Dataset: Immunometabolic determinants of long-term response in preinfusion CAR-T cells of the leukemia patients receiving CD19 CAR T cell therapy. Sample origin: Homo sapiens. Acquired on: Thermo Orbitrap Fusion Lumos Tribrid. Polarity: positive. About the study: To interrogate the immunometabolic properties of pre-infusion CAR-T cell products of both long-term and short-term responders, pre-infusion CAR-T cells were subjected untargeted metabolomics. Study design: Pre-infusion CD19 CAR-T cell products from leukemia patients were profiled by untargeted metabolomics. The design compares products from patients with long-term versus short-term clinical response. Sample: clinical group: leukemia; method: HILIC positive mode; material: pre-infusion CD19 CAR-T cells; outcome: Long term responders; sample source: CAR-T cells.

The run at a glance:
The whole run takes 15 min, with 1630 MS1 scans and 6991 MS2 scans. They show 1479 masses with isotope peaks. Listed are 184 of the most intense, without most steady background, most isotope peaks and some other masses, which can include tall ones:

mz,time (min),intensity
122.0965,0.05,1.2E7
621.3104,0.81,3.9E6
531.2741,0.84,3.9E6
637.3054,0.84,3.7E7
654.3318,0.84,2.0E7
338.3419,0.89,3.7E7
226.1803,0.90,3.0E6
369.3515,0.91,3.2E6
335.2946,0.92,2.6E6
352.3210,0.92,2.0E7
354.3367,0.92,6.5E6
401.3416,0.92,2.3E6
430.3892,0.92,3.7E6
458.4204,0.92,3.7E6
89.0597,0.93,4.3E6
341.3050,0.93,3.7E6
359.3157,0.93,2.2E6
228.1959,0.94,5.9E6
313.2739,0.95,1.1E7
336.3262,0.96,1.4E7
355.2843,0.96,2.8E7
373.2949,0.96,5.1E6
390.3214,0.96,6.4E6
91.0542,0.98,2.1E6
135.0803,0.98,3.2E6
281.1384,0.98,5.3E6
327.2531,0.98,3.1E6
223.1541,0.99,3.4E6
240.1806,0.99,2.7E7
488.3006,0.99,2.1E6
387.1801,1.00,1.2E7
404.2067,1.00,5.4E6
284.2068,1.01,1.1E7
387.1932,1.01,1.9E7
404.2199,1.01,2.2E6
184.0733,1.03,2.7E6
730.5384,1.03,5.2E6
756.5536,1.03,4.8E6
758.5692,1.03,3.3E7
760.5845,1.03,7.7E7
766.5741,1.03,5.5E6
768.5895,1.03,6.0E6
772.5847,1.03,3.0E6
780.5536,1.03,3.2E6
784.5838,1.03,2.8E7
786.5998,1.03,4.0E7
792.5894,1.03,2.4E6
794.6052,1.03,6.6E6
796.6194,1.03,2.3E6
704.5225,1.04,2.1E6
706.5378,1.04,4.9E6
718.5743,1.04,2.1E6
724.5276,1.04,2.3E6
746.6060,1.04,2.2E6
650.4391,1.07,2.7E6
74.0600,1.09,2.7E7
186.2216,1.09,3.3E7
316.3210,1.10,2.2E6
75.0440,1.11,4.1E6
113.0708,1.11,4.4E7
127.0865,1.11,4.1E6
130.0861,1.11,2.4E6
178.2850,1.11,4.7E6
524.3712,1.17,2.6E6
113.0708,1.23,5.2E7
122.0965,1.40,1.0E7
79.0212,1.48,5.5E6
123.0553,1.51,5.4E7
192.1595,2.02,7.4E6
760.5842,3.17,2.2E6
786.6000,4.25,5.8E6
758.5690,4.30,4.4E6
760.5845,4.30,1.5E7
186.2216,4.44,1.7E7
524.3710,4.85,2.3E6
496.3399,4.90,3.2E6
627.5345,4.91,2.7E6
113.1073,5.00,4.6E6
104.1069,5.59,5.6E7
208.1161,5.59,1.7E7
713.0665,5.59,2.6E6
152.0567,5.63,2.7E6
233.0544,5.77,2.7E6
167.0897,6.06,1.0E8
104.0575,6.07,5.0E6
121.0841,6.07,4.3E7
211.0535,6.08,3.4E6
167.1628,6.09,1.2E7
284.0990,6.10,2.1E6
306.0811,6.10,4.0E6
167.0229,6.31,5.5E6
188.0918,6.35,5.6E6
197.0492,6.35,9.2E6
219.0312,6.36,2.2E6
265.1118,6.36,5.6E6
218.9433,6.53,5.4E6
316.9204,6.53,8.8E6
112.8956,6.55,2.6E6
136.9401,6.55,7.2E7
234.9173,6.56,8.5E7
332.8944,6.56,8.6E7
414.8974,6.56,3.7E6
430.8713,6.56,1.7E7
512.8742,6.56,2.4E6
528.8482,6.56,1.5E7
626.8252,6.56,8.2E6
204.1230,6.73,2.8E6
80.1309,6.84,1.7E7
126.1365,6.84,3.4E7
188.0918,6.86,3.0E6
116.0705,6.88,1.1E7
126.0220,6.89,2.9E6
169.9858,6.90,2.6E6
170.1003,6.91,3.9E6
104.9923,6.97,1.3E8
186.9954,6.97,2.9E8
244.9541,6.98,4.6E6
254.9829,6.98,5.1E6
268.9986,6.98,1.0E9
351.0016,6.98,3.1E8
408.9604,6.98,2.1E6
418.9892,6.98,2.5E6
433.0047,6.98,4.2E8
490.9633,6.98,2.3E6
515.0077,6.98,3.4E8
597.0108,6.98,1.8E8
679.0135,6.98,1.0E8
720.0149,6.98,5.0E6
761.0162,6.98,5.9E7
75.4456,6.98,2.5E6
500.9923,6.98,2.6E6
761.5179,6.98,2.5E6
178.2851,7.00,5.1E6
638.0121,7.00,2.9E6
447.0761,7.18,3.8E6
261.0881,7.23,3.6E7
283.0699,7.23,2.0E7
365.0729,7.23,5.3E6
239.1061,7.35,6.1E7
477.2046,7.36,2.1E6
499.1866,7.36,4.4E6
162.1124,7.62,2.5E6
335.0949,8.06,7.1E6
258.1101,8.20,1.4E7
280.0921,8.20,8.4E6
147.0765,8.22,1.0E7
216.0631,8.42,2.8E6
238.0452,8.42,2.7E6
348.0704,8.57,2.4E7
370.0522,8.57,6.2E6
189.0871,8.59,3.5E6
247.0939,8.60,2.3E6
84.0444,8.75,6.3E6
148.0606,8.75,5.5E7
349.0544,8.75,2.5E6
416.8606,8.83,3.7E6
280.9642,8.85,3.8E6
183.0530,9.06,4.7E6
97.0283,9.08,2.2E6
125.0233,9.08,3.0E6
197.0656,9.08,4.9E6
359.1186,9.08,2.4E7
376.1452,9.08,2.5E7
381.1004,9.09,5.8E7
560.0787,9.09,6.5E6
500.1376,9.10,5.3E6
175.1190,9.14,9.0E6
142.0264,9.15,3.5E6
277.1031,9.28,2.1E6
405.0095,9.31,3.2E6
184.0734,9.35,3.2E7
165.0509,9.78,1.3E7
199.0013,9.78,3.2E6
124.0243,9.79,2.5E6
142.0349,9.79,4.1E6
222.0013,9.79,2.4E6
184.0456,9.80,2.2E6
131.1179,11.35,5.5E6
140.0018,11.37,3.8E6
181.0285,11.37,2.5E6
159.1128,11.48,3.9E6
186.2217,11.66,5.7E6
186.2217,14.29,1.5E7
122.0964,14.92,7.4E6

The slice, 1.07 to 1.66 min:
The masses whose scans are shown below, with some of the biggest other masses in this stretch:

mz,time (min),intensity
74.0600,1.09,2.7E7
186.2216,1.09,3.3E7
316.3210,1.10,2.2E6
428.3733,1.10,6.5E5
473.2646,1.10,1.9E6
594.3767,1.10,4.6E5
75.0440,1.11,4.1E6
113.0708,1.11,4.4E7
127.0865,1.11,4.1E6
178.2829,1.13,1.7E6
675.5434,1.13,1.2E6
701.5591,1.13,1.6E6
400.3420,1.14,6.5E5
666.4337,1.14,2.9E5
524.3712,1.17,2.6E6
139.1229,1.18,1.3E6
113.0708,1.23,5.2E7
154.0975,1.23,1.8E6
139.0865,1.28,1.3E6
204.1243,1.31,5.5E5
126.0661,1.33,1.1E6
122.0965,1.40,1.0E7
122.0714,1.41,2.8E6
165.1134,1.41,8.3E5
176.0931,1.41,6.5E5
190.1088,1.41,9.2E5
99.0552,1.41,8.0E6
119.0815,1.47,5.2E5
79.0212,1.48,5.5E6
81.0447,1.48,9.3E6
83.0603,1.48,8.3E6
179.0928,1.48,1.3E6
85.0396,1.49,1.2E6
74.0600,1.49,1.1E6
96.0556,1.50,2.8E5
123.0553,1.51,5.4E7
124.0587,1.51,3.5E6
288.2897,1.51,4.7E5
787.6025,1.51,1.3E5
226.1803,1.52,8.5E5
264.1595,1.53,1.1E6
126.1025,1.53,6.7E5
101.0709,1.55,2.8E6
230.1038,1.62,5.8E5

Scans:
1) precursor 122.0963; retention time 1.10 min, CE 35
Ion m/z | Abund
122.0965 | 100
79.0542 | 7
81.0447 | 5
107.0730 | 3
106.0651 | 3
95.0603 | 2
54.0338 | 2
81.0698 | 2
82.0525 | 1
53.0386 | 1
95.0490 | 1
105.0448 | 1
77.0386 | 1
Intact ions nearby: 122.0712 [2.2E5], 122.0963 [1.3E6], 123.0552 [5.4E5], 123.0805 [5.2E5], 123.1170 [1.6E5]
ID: C8H12N+; most likely C8H11N as [M+H]+. No structure assigned. Class: Pyridines and derivatives.
Annotated peaks: 122.0965: precursor; 107.0730: C7H9N+•; 106.0651: C7H8N+ (loss of CH4); 81.0698: C6H9+ (loss of C2H3N); 79.0542: C6H7+ (loss of C2H5N); 77.0386: C6H5+ (loss of C2H7N); 54.0338: C3H4N+ (loss of C5H8); 53.0386: C4H5+ (loss of C4H7N)
Candidates for C8H11N [M+H]+, with the chance of each: 2,4,6-Trimethylpyridine, Cc1cc(C)nc(C)c1, p=46%; 2,3,6-trimethylpyridine, Cc1ccc(C)c(C)n1, p=6%; not listed, p=48%

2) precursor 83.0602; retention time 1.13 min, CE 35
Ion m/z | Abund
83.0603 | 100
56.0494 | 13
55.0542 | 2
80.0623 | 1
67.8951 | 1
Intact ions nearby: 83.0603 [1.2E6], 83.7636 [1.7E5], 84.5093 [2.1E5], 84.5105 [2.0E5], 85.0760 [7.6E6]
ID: C4H7N2+; most likely C4H6N2 as [M+H]+. No structure assigned.
Annotated peaks: 83.0603: precursor; 56.0494: C3H6N+ (loss of HCN)
Candidates for C4H6N2 [M+H]+, with the chance of each: Fomepizole, Cc1cn[nH]c1, p=17%; 1-Methylimidazole, Cn1ccnc1, p=8%; not listed, p=75%

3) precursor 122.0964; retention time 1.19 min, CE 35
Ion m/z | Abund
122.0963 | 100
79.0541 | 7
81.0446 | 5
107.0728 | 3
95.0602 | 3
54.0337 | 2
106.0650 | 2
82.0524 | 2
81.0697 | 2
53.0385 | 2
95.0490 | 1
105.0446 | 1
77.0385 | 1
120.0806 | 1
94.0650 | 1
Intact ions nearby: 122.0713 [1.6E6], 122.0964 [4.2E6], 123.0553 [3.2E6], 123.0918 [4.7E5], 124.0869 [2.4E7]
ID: The ion is C8H12N+.
Annotated peaks: 122.0963: precursor; 107.0728: C7H9N+•; 106.0650: C7H8N+ (loss of CH4); 94.0650: C6H8N+ (loss of C2H4); 81.0697: C6H9+ (loss of C2H3N); 79.0541: C6H7+ (loss of C2H5N); 77.0385: C6H5+ (loss of C2H7N); 54.0337: C3H4N+ (loss of C5H8); 53.0385: C4H5+ (loss of C4H7N)

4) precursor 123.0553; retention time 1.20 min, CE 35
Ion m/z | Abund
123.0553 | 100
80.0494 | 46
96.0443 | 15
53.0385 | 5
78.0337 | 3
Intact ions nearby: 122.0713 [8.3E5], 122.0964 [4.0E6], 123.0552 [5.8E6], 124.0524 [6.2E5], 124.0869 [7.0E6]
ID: Level 2: Nicotinamide | C6H6N2O | [M+H]+ | NC(=O)c1cccnc1.
Annotated peaks: 123.0553: precursor; 96.0443: C5H6NO+ (loss of HCN); 80.0494: C5H6N+ (loss of HNCO); 78.0337: C5H4N+ (loss of CH3NO); 53.0385: C4H5+ (loss of C2H2N2O)

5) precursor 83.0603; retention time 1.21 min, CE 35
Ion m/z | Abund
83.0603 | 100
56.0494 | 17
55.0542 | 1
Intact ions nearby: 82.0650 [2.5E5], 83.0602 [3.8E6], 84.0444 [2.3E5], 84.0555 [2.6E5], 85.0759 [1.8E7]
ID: C4H7N2+; most likely C4H6N2 as [M+H]+. No structure assigned. Class: Azoles.
Annotated peaks: 83.0603: precursor; 56.0494: C3H6N+ (loss of HCN)
Candidates for C4H6N2 [M+H]+, with the chance of each: Fomepizole, Cc1cn[nH]c1, p=24%; 4-methylimidazole, Cc1cnc[nH]1, p=6%; N-methylpyrazole, Cn1cccn1, p=3%; not listed, p=67%

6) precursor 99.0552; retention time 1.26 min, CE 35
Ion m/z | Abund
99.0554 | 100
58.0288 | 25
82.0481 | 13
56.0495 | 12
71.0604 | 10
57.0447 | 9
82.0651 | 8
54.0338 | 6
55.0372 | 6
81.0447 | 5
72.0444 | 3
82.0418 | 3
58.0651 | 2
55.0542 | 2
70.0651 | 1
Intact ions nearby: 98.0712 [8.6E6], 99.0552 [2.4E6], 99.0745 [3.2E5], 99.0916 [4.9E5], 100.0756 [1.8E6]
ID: The ion is C4H7N2O+.
Annotated peaks: 99.0554: precursor; 81.0447: C4H5N2+ (loss of H2O); 72.0444: C3H6NO+ (loss of HCN); 71.0604: C3H7N2+ (loss of CO); 58.0288: C2H4NO+ (loss of C2H3N); 57.0447: C2H5N2+ (loss of C2H2O); 56.0495: C3H6N+ (loss of HNCO); 54.0338: C3H4N+ (loss of CH3NO)

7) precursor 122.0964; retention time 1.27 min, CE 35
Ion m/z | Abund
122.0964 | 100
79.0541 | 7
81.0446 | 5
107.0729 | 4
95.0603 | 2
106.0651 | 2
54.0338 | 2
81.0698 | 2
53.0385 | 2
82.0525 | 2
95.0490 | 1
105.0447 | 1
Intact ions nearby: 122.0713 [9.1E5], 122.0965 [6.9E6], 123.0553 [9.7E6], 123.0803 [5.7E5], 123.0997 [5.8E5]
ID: C8H12N+; most likely C8H11N as [M+H]+. No structure assigned. Class: Pyridines and derivatives.
Annotated peaks: 122.0964: precursor; 107.0729: C7H9N+•; 106.0651: C7H8N+ (loss of CH4); 81.0698: C6H9+ (loss of C2H3N); 79.0541: C6H7+ (loss of C2H5N); 54.0338: C3H4N+ (loss of C5H8); 53.0385: C4H5+ (loss of C4H7N)
Candidates for C8H11N [M+H]+, with the chance of each: 2,4,6-Trimethylpyridine, Cc1cc(C)nc(C)c1, p=46%; 2,3,6-trimethylpyridine, Cc1ccc(C)c(C)n1, p=6%; not listed, p=48%

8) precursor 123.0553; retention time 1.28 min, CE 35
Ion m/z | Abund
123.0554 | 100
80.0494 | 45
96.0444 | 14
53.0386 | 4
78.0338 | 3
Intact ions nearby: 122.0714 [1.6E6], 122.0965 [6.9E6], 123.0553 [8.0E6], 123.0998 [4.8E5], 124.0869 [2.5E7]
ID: Neutral formula C6H6N2O ([M+H]+); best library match Nicotinamide, SMILES c1ncccc1C(N)=O. No standard was run, so an isomer is possible. Compound class: Organoheterocyclic compounds / Pyridines and derivatives.
Annotated peaks: 123.0554: precursor; 96.0444: C5H6NO+ (loss of HCN); 80.0494: C5H6N+ (loss of HNCO); 78.0338: C5H4N+ (loss of CH3NO); 53.0386: C4H5+ (loss of C2H2N2O)

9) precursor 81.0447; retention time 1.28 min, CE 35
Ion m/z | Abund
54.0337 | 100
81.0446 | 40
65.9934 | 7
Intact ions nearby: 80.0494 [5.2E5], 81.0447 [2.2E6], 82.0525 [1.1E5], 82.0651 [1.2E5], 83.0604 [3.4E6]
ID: C4H5N2+; most likely C4H4N2 as [M+H]+. No structure assigned.
Annotated peaks: 81.0446: precursor; 54.0337: C3H4N+ (loss of HCN)
Candidates, with the chance of each: Pyrimidine, c1cncnc1 as [M+H]+, p=15%; 1H-imidazol-5-ylmethanol, OCc1cnc[nH]1 as [M+H-H2O]+, p=7%; Pyrazine, c1cnccn1 as [M+H]+, p=3%; not listed, p=75%

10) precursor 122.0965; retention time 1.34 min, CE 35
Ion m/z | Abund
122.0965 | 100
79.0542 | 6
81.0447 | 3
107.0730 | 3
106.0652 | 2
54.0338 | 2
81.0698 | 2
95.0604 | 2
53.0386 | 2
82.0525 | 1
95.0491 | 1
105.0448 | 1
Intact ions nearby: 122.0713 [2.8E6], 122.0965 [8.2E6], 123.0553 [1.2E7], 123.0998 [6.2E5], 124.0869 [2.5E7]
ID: The ion is C8H12N+.
Annotated peaks: 122.0965: precursor; 107.0730: C7H9N+•; 106.0652: C7H8N+ (loss of CH4); 81.0698: C6H9+ (loss of C2H3N); 79.0542: C6H7+ (loss of C2H5N); 54.0338: C3H4N+ (loss of C5H8); 53.0386: C4H5+ (loss of C4H7N)

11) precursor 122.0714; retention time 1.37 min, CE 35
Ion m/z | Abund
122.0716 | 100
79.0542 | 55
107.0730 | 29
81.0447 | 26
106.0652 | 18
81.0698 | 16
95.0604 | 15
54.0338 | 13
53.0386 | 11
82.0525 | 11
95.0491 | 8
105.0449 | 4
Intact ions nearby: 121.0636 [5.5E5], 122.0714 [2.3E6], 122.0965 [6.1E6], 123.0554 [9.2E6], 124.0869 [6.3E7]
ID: The ion is C6H8N3+. The spectrum may be mixed.

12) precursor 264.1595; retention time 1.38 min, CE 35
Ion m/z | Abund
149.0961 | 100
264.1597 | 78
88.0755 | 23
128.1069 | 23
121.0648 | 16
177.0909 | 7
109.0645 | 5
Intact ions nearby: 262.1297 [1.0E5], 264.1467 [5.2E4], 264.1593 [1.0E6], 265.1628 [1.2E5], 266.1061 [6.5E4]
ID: The ion is C15H22NO3+.
Annotated peaks: 264.1597: precursor; 177.0909: C11H13O2+ (loss of C4H9NO); 149.0961: C10H13O+; 128.1069: C7H14NO+; 121.0648: C8H9O+; 109.0645: C7H9O+; 88.0755: C4H10NO+

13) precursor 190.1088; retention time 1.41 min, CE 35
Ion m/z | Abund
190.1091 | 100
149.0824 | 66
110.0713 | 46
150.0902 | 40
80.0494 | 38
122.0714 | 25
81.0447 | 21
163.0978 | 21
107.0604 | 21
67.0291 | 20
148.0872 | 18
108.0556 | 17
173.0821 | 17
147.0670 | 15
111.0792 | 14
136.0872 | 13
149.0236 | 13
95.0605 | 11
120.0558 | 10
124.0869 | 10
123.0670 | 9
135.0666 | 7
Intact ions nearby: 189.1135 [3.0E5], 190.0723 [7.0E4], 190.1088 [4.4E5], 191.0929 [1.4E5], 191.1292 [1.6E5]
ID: The ion is C9H12N5+.
Annotated peaks: 190.1091: precursor; 173.0821: C9H9N4+ (loss of NH3); 163.0978: C8H11N4+ (loss of HCN); 150.0902: C7H10N4+•; 149.0824: C7H9N4+ (loss of C2H3N); 148.0872: C8H10N3+ (loss of CH2N2); 147.0670: C7H7N4+ (loss of C2H5N); 136.0872: C7H10N3+ (loss of C2H2N2); 135.0666: C6H7N4+ (loss of C3H5N); 124.0869: C6H10N3+ (loss of C3H2N2); 123.0670: C5H7N4+ (loss of C4H5N); 122.0714: C6H8N3+ (loss of C3H4N2); 120.0558: C6H6N3+ (loss of C3H6N2); 110.0713: C5H8N3+ (loss of C4H4N2); 108.0556: C5H6N3+ (loss of C4H6N2); 107.0604: C6H7N2+ (loss of C3H5N3); 95.0605: C5H7N2+ (loss of C4H5N3); 81.0447: C4H5N2+; 80.0494: C5H6N+; 67.0291: C3H3N2+

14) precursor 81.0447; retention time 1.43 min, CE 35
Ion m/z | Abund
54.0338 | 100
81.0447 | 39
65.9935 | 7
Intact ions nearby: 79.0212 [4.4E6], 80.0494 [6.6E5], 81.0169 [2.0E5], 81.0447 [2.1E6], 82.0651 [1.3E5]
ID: C4H5N2+; most likely C4H4N2 as [M+H]+. No structure assigned.
Annotated peaks: 81.0447: precursor; 54.0338: C3H4N+ (loss of HCN)
Candidates for C4H4N2 [M+H]+, with the chance of each: Pyrimidine, c1cncnc1, p=20%; Pyrazine, c1cnccn1, p=20%; Pyridazine, c1ccnnc1, p=7%; not listed, p=53%

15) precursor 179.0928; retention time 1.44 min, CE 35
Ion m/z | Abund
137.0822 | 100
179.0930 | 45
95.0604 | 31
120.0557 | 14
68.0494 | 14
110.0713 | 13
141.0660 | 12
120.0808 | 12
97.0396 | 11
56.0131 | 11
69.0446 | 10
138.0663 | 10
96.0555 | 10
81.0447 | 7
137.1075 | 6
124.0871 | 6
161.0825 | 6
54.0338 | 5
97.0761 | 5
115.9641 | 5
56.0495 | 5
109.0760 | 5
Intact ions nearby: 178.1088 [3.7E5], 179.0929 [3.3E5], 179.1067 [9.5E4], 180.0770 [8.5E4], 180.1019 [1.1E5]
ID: The ion is C8H11N4O+.
Annotated peaks: 179.0930: precursor; 161.0825: C8H9N4+ (loss of H2O); 138.0663: C6H8N3O+ (loss of C2H3N); 137.0822: C6H9N4+ (loss of C2H2O); 124.0871: C6H10N3+ (loss of C2HNO); 120.0557: C6H6N3+ (loss of C2H5NO); 110.0713: C5H8N3+ (loss of C3H3NO); 109.0760: C6H9N2+ (loss of C2H2N2O); 97.0761: C5H9N2+ (loss of C3H2N2O); 97.0396: C4H5N2O+ (loss of C4H6N2); 96.0555: C4H6N3+ (loss of C4H5NO); 95.0604: C5H7N2+ (loss of C3H4N2O); 81.0447: C4H5N2+ (loss of C4H6N2O); 69.0446: C3H5N2+; 68.0494: C4H6N+; 56.0495: C3H6N+; 56.0131: C2H2NO+; 54.0338: C3H4N+

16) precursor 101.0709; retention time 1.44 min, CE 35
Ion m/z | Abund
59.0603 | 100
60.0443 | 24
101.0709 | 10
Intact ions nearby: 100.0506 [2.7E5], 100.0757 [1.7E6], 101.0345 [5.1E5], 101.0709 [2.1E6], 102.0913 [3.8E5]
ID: C4H9N2O+; most likely C4H8N2O as [M+H]+. No structure assigned. Class: Carboxylic acids and derivatives.
Annotated peaks: 101.0709: precursor; 60.0443: C2H6NO+ (loss of C2H3N); 59.0603: C2H7N2+ (loss of C2H2O)
Candidates for C4H8N2O [M+H]+, with the chance of each: N-(1-aminoethylidene)acetamide, CC(=O)N=C(C)N, p=10%; N-(methyliminomethyl)acetamide, CN=CNC(C)=O, p=5%; not listed, p=85%

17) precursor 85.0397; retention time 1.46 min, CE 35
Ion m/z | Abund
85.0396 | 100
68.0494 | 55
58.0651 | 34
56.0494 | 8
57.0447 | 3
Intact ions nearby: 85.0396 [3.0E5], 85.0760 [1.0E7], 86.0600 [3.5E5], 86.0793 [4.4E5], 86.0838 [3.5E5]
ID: C3H5N2O+; most likely C3H4N2O as [M+H]+. No structure assigned. The spectrum may be mixed.

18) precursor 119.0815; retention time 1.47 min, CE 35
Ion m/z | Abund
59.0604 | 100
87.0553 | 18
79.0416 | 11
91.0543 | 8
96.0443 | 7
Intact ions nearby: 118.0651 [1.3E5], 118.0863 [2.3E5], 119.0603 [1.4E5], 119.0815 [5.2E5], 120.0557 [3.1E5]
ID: Tentative composition C4H11N2O2+.
Annotated peaks: 87.0553: C3H7N2O+ (loss of CH4O); 59.0604: C2H7N2+ (loss of C2H4O2)

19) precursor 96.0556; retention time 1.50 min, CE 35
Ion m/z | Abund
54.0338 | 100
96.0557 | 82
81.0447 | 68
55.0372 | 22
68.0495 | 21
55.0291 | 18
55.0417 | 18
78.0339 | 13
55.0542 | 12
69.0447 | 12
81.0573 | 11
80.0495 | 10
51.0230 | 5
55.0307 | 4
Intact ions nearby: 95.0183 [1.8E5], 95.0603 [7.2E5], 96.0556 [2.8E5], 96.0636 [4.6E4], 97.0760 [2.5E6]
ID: Tentative composition C4H6N3+. The spectrum may be mixed.

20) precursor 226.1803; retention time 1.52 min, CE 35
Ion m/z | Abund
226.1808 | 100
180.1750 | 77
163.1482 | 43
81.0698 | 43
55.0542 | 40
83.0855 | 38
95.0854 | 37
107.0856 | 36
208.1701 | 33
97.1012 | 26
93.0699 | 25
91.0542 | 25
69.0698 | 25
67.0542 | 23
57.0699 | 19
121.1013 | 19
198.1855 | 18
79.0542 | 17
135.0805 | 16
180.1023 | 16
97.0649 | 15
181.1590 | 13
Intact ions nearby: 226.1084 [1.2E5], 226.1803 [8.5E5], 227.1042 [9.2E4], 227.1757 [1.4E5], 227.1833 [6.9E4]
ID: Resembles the [M+H-H2O]+ spectrum of FA 13:1;O2 (m/z 227.1642); the precursor differs by +HN -O. That gives C13H24NO2+. Treat the relationship as a lead only.
Annotated peaks: 226.1808: precursor; 181.1590: C12H21O+ (loss of CH3NO); 180.1750: C12H22N+ (loss of CH2O2); 163.1482: C12H19+ (loss of CH5NO2); 121.1013: C9H13+; 107.0856: C8H11+; 97.1012: C7H13+; 97.0649: C6H9O+; 95.0854: C7H11+; 93.0699: C7H9+; 83.0855: C6H11+; 81.0698: C6H9+; 79.0542: C6H7+; 69.0698: C5H9+; 67.0542: C5H7+; 57.0699: C4H9+; 55.0542: C4H7+

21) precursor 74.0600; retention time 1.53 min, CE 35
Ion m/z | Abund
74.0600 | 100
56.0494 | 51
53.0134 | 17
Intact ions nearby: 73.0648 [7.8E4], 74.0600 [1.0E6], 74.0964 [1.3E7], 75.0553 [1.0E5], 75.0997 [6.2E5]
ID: C3H8NO+; most likely C3H7NO as [M+H]+. No structure assigned. The spectrum may be mixed.
Annotated peaks: 74.0600: precursor; 56.0494: C3H6N+ (loss of H2O)
Candidates for C3H7NO [M+H]+, with the chance of each: N-Methylacetamide, CNC(C)=O, p=27%; Dimethylformamide, CN(C)C=O, p=11%; Propanamide, CCC(N)=O, p=5%; Oxazolidine, C1COCN1, p=4%; Acetone oxime, CC(C)=NO, p=3%; not listed, p=50%

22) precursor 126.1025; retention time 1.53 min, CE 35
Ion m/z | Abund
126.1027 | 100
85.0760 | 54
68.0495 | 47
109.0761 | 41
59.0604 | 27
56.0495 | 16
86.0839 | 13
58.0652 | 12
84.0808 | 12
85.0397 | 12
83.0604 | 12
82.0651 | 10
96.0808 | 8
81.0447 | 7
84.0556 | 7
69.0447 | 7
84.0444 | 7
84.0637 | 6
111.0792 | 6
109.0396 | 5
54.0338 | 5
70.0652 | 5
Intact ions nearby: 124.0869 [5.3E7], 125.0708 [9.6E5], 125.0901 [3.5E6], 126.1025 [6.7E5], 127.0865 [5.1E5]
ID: The ion is C6H12N3+.
Annotated peaks: 126.1027: precursor; 109.0761: C6H9N2+ (loss of NH3); 85.0760: C4H9N2+ (loss of C2H3N); 84.0808: C5H10N+ (loss of CH2N2); 84.0556: C3H6N3+ (loss of C3H6); 83.0604: C4H7N2+ (loss of C2H5N); 82.0651: C5H8N+ (loss of CH4N2); 81.0447: C4H5N2+ (loss of C2H7N); 70.0652: C4H8N+ (loss of C2H4N2); 69.0447: C3H5N2+ (loss of C3H7N); 68.0495: C4H6N+ (loss of C2H6N2); 59.0604: C2H7N2+ (loss of C4H5N); 58.0652: C3H8N+ (loss of C3H4N2); 56.0495: C3H6N+ (loss of C3H6N2); 54.0338: C3H4N+ (loss of C3H8N2)

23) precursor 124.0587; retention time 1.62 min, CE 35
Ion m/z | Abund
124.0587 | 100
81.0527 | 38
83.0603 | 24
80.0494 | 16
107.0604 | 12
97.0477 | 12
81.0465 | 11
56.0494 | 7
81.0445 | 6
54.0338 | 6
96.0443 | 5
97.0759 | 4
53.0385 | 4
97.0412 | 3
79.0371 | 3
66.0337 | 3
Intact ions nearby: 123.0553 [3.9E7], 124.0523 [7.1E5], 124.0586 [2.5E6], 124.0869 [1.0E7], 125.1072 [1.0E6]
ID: Tentative composition C6H7N2O+. What was isolated is the M+1 isotope of that ion. The spectrum may be mixed.

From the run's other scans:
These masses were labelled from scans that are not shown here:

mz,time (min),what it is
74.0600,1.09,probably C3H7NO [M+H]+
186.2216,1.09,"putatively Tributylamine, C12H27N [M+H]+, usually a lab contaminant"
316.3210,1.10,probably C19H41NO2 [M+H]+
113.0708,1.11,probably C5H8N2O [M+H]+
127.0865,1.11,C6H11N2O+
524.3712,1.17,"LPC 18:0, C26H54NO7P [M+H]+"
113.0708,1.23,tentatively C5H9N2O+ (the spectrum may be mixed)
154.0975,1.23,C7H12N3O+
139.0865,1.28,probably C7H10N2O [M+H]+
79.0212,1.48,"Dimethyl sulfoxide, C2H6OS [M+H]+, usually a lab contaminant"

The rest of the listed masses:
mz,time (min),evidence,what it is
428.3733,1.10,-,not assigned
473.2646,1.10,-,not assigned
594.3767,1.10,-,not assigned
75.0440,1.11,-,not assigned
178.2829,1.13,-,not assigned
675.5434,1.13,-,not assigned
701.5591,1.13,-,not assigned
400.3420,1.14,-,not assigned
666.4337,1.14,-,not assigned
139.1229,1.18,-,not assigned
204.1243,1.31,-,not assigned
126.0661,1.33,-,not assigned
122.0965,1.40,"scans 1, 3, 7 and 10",probably C8H11N [M+H]+
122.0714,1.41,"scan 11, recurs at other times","probably C6H8N3+ (the spectrum may be mixed) (perhaps background, or a peak's tail)"
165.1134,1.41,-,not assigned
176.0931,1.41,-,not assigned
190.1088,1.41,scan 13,C9H12N5+
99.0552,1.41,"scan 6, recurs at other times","C4H7N2O+ (perhaps background, or a peak's tail)"
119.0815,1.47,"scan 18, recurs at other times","tentatively C4H11N2O2+ (perhaps background, or a peak's tail)"
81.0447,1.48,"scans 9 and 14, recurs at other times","probably C4H4N2 [M+H]+ (perhaps background, or a peak's tail)"
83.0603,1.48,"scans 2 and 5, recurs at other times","probably C4H6N2 [M+H]+ (perhaps background, or a peak's tail)"
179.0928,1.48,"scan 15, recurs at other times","C8H11N4O+ (perhaps background, or a peak's tail)"
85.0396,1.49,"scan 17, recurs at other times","probably C3H4N2O [M+H]+ (the spectrum may be mixed) (perhaps background, or a peak's tail)"
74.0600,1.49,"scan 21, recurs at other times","probably C3H7NO [M+H]+ (the spectrum may be mixed) (perhaps background, or a peak's tail)"
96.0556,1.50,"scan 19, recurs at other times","tentatively C4H6N3+ (the spectrum may be mixed) (perhaps background, or a peak's tail)"
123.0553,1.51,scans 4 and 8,"putatively Nicotinamide, C6H6N2O [M+H]+"
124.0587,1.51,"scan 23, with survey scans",probably an isotope peak of 123.0553
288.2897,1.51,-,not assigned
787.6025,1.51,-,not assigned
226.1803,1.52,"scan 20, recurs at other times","C13H24NO2+ (perhaps background, or a peak's tail)"
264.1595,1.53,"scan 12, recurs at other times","C15H22NO3+ (perhaps background, or a peak's tail)"
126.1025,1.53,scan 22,C6H12N3+
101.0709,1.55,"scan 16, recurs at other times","probably C4H8N2O [M+H]+ (perhaps background, or a peak's tail)"
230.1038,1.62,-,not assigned